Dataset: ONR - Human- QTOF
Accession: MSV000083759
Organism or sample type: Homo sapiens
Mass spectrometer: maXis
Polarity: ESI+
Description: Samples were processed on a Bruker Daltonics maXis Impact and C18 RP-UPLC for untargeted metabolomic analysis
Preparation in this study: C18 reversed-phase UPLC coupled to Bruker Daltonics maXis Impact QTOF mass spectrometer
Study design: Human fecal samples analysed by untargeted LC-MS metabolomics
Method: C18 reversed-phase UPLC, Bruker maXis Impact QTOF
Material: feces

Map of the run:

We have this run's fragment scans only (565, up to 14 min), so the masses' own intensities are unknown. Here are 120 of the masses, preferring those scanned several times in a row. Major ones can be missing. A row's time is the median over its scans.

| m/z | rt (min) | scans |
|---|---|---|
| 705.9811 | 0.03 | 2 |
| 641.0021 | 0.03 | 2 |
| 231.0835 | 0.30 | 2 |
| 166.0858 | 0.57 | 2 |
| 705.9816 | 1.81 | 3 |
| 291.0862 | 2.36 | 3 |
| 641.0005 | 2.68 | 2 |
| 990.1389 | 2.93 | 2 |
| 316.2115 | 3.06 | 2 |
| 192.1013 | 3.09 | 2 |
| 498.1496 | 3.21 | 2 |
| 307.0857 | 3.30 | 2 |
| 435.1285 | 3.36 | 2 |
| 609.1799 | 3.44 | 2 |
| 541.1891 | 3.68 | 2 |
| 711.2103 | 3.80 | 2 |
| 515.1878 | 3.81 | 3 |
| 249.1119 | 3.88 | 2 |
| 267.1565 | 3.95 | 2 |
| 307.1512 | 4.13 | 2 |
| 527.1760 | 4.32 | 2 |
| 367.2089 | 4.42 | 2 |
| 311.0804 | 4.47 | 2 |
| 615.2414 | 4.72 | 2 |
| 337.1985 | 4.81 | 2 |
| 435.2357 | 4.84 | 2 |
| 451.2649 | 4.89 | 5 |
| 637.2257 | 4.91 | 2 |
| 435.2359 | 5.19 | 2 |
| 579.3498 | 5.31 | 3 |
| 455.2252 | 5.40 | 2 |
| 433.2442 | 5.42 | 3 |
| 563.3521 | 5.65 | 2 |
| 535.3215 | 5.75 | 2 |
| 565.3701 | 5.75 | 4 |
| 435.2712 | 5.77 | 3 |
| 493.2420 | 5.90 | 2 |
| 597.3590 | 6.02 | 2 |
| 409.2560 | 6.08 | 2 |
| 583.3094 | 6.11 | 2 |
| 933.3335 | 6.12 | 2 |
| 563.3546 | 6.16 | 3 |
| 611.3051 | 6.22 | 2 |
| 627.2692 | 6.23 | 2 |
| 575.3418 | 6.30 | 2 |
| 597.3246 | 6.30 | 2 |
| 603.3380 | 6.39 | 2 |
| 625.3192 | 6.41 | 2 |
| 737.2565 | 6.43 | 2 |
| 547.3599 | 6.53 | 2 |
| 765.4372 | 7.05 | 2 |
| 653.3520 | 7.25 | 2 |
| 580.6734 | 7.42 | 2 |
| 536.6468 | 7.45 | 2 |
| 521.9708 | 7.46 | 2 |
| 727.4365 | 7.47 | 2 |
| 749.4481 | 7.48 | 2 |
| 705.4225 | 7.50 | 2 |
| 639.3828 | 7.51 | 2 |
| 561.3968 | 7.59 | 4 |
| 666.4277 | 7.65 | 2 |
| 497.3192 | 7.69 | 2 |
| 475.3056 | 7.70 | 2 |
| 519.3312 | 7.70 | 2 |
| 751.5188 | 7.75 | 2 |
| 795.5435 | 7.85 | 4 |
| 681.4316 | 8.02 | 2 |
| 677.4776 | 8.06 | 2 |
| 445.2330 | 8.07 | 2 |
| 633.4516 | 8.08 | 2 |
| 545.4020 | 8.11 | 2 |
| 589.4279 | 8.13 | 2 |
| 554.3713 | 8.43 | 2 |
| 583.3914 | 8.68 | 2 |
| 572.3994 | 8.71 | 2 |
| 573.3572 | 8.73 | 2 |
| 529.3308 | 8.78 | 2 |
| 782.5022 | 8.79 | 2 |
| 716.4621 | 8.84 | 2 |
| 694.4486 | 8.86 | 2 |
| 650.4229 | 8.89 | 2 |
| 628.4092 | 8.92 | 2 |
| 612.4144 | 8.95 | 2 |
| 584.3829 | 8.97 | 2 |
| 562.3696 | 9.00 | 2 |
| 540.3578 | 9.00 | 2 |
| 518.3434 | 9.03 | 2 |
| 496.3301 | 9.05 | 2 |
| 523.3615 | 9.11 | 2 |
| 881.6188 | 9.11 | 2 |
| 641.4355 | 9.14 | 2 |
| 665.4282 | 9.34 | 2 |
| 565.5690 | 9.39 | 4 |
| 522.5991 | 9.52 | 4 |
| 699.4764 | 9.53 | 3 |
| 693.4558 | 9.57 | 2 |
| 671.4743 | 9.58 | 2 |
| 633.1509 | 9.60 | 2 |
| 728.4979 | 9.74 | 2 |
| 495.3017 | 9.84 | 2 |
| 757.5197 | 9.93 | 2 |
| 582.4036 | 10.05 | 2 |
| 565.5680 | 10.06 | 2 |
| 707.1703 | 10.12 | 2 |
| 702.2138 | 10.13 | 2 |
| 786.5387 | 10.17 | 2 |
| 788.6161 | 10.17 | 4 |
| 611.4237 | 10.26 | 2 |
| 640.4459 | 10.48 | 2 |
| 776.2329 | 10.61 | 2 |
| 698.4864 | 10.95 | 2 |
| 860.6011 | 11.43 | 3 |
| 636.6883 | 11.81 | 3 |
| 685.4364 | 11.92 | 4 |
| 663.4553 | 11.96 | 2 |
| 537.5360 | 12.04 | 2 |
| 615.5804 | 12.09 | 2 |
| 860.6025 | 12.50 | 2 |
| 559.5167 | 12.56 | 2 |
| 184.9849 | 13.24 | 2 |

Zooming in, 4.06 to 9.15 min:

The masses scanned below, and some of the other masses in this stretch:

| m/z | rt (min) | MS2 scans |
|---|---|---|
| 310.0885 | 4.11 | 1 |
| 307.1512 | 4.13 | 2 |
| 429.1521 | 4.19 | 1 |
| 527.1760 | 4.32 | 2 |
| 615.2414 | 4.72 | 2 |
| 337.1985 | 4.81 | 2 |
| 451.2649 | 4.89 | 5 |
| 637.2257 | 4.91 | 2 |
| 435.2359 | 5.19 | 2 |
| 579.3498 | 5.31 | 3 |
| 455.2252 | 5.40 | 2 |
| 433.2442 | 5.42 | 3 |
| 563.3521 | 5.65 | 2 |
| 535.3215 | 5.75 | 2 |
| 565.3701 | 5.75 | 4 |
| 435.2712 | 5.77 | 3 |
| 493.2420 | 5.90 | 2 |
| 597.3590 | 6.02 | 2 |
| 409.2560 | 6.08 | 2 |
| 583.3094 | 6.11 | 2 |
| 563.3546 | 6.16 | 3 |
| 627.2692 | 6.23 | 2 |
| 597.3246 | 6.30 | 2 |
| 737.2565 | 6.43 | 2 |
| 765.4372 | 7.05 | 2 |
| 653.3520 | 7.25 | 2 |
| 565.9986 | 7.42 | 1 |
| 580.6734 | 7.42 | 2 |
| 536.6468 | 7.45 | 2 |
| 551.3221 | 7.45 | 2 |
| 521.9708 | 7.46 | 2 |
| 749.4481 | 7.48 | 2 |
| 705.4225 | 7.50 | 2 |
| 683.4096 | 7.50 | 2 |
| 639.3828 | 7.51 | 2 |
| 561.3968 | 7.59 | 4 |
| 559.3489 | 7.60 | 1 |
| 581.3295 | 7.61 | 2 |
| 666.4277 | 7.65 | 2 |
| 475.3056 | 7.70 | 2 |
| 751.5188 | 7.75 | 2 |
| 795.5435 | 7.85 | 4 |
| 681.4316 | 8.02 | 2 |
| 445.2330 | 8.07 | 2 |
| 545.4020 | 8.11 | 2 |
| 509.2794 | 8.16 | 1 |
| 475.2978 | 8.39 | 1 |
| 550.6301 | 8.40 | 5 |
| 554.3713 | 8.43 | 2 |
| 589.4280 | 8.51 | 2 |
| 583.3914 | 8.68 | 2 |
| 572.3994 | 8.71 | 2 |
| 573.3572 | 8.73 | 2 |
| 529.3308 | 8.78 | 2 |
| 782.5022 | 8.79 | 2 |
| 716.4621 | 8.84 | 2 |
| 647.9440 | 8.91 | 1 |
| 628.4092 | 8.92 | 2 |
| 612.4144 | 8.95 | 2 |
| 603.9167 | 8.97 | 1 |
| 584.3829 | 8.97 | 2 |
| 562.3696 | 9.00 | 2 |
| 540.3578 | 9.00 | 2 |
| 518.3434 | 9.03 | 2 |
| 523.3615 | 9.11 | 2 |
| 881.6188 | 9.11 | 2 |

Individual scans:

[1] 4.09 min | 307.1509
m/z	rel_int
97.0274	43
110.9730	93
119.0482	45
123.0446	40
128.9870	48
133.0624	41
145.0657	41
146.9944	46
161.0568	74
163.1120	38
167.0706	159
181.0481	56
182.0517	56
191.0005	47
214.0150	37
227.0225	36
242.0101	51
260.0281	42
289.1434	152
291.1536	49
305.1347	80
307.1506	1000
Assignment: Ion formula probably C15H24NaO5+.

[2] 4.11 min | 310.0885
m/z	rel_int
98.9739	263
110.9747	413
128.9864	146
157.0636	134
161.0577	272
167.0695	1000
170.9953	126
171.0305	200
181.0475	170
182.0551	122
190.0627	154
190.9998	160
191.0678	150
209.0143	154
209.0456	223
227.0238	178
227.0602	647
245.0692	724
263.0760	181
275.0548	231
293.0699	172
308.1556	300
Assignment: Precursor loses C5H7NO3 to 181.0475. No confident formula. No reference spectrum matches.

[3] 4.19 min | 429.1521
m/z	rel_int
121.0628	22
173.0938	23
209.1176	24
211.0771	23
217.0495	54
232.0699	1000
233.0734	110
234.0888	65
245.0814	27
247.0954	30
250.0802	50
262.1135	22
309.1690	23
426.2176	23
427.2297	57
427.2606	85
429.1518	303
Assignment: Tentatively COc1cc(C(O)C(CO)Oc2c(OC)cc(C=CCO)cc2OC)ccc1O (C21H26O8, [M+Na]+).
Peak assignments: 217.0495 C12H9O4+; 232.0699 C11H13NaO4+•; 429.1518 precursor
Ranked candidates for C21H26O8 [M+Na]+: COc1cc(C(O)C(CO)Oc2c(OC)cc(C=CCO)cc2OC)ccc1O 0.57; COc1ccc(C(O)C(CO)Oc2c(OC)cc(C=CCO)cc2OC)cc1O 0.04; something else 0.39

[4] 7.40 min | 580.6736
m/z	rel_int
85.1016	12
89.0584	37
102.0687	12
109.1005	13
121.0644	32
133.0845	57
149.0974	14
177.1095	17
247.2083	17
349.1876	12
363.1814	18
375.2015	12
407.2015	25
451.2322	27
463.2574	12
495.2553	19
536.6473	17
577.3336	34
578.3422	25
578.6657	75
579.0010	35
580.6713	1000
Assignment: Fragments with one fitting formula: 149.0974 C10H13O+, 85.1016 C6H13+. No confident formula. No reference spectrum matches.

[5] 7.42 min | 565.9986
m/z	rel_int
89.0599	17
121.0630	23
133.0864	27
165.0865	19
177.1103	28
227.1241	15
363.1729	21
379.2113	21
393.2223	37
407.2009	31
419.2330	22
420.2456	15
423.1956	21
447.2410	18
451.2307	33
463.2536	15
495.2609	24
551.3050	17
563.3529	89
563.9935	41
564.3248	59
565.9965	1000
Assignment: Fragments with one fitting formula: 89.0599 C4H9O2+. No confident formula. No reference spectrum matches.

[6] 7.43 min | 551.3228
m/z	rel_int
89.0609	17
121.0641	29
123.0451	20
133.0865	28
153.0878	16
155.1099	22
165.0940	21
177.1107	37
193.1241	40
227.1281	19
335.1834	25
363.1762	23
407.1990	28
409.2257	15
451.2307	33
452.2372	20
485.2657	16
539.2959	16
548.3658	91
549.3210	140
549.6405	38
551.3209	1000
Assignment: Fragments with one fitting formula: 123.0451 C7H7O2+, 89.0609 C4H9O2+. No confident formula. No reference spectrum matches.

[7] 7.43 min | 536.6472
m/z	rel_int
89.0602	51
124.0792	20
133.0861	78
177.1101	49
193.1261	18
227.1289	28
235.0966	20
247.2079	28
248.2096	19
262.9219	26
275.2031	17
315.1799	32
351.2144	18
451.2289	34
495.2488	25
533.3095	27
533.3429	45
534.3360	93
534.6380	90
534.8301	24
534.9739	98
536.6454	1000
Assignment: Likely inorganic or metal-containing ion. A better scan would help confirm this.

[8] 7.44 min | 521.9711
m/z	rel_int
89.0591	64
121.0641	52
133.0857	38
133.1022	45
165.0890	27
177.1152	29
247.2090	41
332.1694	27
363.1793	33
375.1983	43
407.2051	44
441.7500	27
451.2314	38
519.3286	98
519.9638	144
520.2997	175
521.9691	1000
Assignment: Fragments with one fitting formula: 133.1022 C10H13+, 89.0591 C4H9O2+. No confident formula. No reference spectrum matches.

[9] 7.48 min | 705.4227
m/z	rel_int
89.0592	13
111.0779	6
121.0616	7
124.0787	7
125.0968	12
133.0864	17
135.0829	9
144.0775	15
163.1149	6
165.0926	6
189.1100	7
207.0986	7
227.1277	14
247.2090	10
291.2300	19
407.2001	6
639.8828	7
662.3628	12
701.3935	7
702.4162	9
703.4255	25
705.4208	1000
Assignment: Fragments with one fitting formula: 125.0968 C8H13O+, 89.0592 C4H9O2+. No confident formula. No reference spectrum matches.

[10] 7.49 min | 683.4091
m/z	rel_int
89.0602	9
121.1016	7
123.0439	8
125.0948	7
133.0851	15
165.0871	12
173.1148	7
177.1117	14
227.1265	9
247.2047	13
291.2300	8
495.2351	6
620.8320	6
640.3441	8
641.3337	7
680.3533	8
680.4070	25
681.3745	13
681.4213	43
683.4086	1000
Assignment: Fragments with one fitting formula: 121.1016 C9H13+, 89.0602 C4H9O2+. No confident formula. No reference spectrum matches.

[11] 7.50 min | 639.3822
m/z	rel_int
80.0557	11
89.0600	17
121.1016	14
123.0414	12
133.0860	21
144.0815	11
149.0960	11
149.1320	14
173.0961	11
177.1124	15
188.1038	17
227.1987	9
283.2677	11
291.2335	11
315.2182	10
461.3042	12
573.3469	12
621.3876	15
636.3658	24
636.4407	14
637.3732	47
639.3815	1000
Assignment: Fragments with one fitting formula: 144.0815 C10H10N+, 121.1016 C9H13+, 89.0600 C4H9O2+. No confident formula. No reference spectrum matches.

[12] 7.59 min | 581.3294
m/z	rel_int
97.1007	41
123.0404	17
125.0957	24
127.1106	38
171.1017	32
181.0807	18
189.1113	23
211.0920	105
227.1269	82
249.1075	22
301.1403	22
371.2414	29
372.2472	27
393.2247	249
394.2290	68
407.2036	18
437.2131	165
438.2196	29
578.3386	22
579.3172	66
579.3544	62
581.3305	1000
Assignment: Ion formula probably C29H50NaO10+.
Peak assignments: 97.1007 C7H13+; 123.0404 C5H8NaO2+; 125.0957 C8H13O+; 127.1106 C8H15O+; 171.1017 C9H15O3+; 189.1113 C9H17O4+; 301.1403 C16H22NaO4+; 407.2036 C20H32NaO7+; 437.2131 C21H34NaO8+; 438.2196 C21H35NaO8+•; 581.3305 precursor

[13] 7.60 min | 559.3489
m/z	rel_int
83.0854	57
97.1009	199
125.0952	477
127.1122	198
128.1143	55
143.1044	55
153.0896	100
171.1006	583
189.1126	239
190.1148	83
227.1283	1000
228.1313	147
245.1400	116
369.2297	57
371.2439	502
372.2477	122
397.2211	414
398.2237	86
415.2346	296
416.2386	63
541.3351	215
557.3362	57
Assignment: Ion formula probably C29H51O10+.
Peak assignments: 83.0854 C6H11+; 97.1009 C7H13+; 125.0952 C8H13O+; 127.1122 C8H15O+; 171.1006 C9H15O3+; 189.1126 C9H17O4+; 227.1283 C12H19O4+; 245.1400 C12H21O5+; 369.2297 C20H33O6+; 371.2439 C20H35O6+; 397.2211 C21H33O7+; 415.2346 C21H35O8+; 541.3351 C29H49O9+ (loss of H2O)

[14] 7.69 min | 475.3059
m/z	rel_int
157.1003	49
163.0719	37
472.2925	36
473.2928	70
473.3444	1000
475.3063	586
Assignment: Ion formula probably C28H43O6+. Some main peaks are unassigned, so the spectrum may be mixed.

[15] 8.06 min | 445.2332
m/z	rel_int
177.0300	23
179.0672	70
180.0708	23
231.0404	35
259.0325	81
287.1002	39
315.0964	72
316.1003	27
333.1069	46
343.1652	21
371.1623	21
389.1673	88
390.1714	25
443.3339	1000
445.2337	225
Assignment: Ion formula probably C20H39NaO7P+. Some main peaks are unassigned, so the spectrum may be mixed.

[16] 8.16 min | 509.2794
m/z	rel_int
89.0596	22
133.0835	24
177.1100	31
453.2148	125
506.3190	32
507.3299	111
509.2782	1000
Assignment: The ion is C29H43NaO4P+. This ion alone may not settle the call.

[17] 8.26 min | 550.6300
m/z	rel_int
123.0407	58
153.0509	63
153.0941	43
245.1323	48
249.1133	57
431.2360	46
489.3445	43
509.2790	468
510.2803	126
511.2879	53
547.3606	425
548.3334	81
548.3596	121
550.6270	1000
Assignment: Ion formula probably C38H80N+. A better scan would help confirm this.

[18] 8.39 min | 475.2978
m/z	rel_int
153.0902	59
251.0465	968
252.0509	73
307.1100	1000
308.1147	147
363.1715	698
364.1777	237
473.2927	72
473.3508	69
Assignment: C28H44O4P+; most likely C28H43O4P as [M+H]+. No structure assigned.
Peak assignments: 251.0465 C12H12O4P+; 307.1100 C16H20O4P+; 363.1715 C20H28O4P+

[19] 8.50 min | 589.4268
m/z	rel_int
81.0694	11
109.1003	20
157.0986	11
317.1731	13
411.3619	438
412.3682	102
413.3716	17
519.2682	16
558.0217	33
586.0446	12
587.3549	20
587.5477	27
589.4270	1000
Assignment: Ranked ion formulas (unconfirmed): C39H57O4+ 0.21. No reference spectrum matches.

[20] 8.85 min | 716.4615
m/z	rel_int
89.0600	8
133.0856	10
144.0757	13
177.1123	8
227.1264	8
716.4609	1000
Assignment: Ion formula probably C34H70NO12S+.
Peak assignments: 89.0600 C4H9O2+; 133.0856 C6H13O3+; 177.1123 C8H17O4+; 227.1264 C12H19O4+; 716.4609 precursor

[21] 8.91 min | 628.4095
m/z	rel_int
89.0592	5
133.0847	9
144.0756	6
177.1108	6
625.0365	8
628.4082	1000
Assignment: Ion formula probably C30H62NO10S+. A better scan would help confirm this.

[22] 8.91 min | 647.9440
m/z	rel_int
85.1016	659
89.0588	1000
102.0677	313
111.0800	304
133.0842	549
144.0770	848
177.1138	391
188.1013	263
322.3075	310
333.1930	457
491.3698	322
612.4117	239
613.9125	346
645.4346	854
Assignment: Fragments with one fitting formula: 89.0588 C4H9O2+, 85.1016 C6H13+. No confident formula. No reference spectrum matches.

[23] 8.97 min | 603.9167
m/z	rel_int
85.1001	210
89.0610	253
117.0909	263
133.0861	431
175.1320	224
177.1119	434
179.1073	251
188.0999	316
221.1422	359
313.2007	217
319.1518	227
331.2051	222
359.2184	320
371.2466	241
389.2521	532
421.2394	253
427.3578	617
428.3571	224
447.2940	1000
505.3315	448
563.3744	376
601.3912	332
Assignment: Fragments with one fitting formula: 89.0610 C4H9O2+, 85.1001 C6H13+. No confident formula. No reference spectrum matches.

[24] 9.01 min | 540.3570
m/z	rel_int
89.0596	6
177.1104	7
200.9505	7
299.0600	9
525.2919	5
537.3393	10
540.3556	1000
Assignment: Ion formula probably C26H54NO8S+. A better scan would help confirm this.

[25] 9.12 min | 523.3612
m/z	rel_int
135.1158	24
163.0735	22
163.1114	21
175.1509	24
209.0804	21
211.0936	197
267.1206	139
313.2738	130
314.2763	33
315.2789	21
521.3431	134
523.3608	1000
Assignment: Ion formula probably C28H52NaO7+.
Peak assignments: 135.1158 C10H15+; 163.0735 C8H12NaO2+; 163.1114 C11H15O+; 209.0804 C11H13O4+; 211.0936 C9H16NaO4+; 267.1206 C12H20NaO5+; 313.2738 C19H37O3+; 523.3608 precursor

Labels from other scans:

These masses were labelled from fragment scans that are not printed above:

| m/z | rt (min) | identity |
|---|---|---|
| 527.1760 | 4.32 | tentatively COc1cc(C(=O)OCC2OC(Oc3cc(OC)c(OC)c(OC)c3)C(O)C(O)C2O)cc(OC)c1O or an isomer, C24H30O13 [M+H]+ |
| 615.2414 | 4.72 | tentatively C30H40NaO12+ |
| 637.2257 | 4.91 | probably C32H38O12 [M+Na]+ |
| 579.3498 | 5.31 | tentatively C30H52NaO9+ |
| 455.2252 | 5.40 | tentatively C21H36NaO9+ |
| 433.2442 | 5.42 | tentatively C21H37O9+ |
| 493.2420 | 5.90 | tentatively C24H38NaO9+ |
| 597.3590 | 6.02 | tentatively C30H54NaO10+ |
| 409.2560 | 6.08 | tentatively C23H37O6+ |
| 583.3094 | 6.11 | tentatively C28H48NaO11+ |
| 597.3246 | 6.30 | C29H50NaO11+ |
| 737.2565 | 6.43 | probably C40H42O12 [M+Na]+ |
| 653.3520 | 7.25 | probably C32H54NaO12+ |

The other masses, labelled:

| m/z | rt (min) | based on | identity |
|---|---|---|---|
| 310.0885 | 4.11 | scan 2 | unassigned |
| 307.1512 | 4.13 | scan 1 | tentatively C15H24NaO5+ |
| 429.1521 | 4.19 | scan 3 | tentatively COc1cc(C(O)C(CO)Oc2c(OC)cc(C=CCO)cc2OC)ccc1O, C21H26O8 [M+Na]+ |
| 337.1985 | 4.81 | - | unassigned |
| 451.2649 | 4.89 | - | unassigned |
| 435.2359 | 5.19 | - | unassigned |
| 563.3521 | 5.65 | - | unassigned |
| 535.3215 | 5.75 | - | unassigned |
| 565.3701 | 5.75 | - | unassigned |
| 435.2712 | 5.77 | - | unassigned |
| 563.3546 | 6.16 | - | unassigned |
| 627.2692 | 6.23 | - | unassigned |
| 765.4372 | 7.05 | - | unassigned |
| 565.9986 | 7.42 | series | likely an ethoxylated polymer, in a series with steps of C2H4O |
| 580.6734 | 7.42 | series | likely an ethoxylated polymer, in a series with steps of C2H4O |
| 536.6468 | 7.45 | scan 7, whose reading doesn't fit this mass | likely an ethoxylated polymer, in a series with steps of C2H4O |
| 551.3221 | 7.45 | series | likely an ethoxylated polymer, in a series with steps of C2H4O |
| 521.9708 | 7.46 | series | likely an ethoxylated polymer, in a series with steps of C2H4O |
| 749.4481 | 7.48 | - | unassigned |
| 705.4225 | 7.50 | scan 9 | unassigned |
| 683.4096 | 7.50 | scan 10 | unassigned |
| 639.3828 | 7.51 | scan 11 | unassigned |
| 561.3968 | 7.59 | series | likely an ethoxylated polymer, in a series with steps of C2H4O |
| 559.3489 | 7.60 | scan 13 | tentatively C29H51O10+ |
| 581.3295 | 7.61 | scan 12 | tentatively C29H50NaO10+ |
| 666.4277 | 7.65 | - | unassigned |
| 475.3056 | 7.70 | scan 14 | tentatively C28H43O6+ (the spectrum may be mixed) |
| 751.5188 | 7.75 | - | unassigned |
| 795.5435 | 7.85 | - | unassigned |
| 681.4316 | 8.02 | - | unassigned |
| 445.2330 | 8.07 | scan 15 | tentatively C20H39NaO7P+ (the spectrum may be mixed) |
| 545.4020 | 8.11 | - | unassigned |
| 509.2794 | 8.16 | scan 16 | probably C29H43NaO4P+ |
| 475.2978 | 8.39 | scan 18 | probably C28H43O4P [M+H]+ |
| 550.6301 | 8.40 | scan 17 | tentatively C38H80N+ |
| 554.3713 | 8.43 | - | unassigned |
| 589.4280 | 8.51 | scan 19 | unassigned |
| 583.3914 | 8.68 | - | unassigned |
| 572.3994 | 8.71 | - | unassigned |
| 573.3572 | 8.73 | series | likely an ethoxylated polymer, in a series with steps of C2H4O |
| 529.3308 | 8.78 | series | likely an ethoxylated polymer, in a series with steps of C2H4O |
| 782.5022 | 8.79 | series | likely an ethoxylated polymer, in a series with steps of C2H4O |
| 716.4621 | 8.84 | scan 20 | tentatively C34H70NO12S+, in a PEG-type series, so probably a contaminant |
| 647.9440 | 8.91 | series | likely an ethoxylated polymer, in a series with steps of C2H4O |
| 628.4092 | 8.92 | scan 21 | tentatively C30H62NO10S+, in a PEG-type series, so probably a contaminant |
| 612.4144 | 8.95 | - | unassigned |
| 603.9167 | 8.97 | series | likely an ethoxylated polymer, in a series with steps of C2H4O |
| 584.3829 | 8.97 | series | likely an ethoxylated polymer, in a series with steps of C2H4O |
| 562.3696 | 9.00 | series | likely an ethoxylated polymer, in a series with steps of C2H4O |
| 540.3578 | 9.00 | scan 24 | tentatively C26H54NO8S+, in a PEG-type series, so probably a contaminant |
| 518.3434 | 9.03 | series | likely an ethoxylated polymer, in a series with steps of C2H4O |
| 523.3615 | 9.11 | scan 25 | tentatively C28H52NaO7+ |
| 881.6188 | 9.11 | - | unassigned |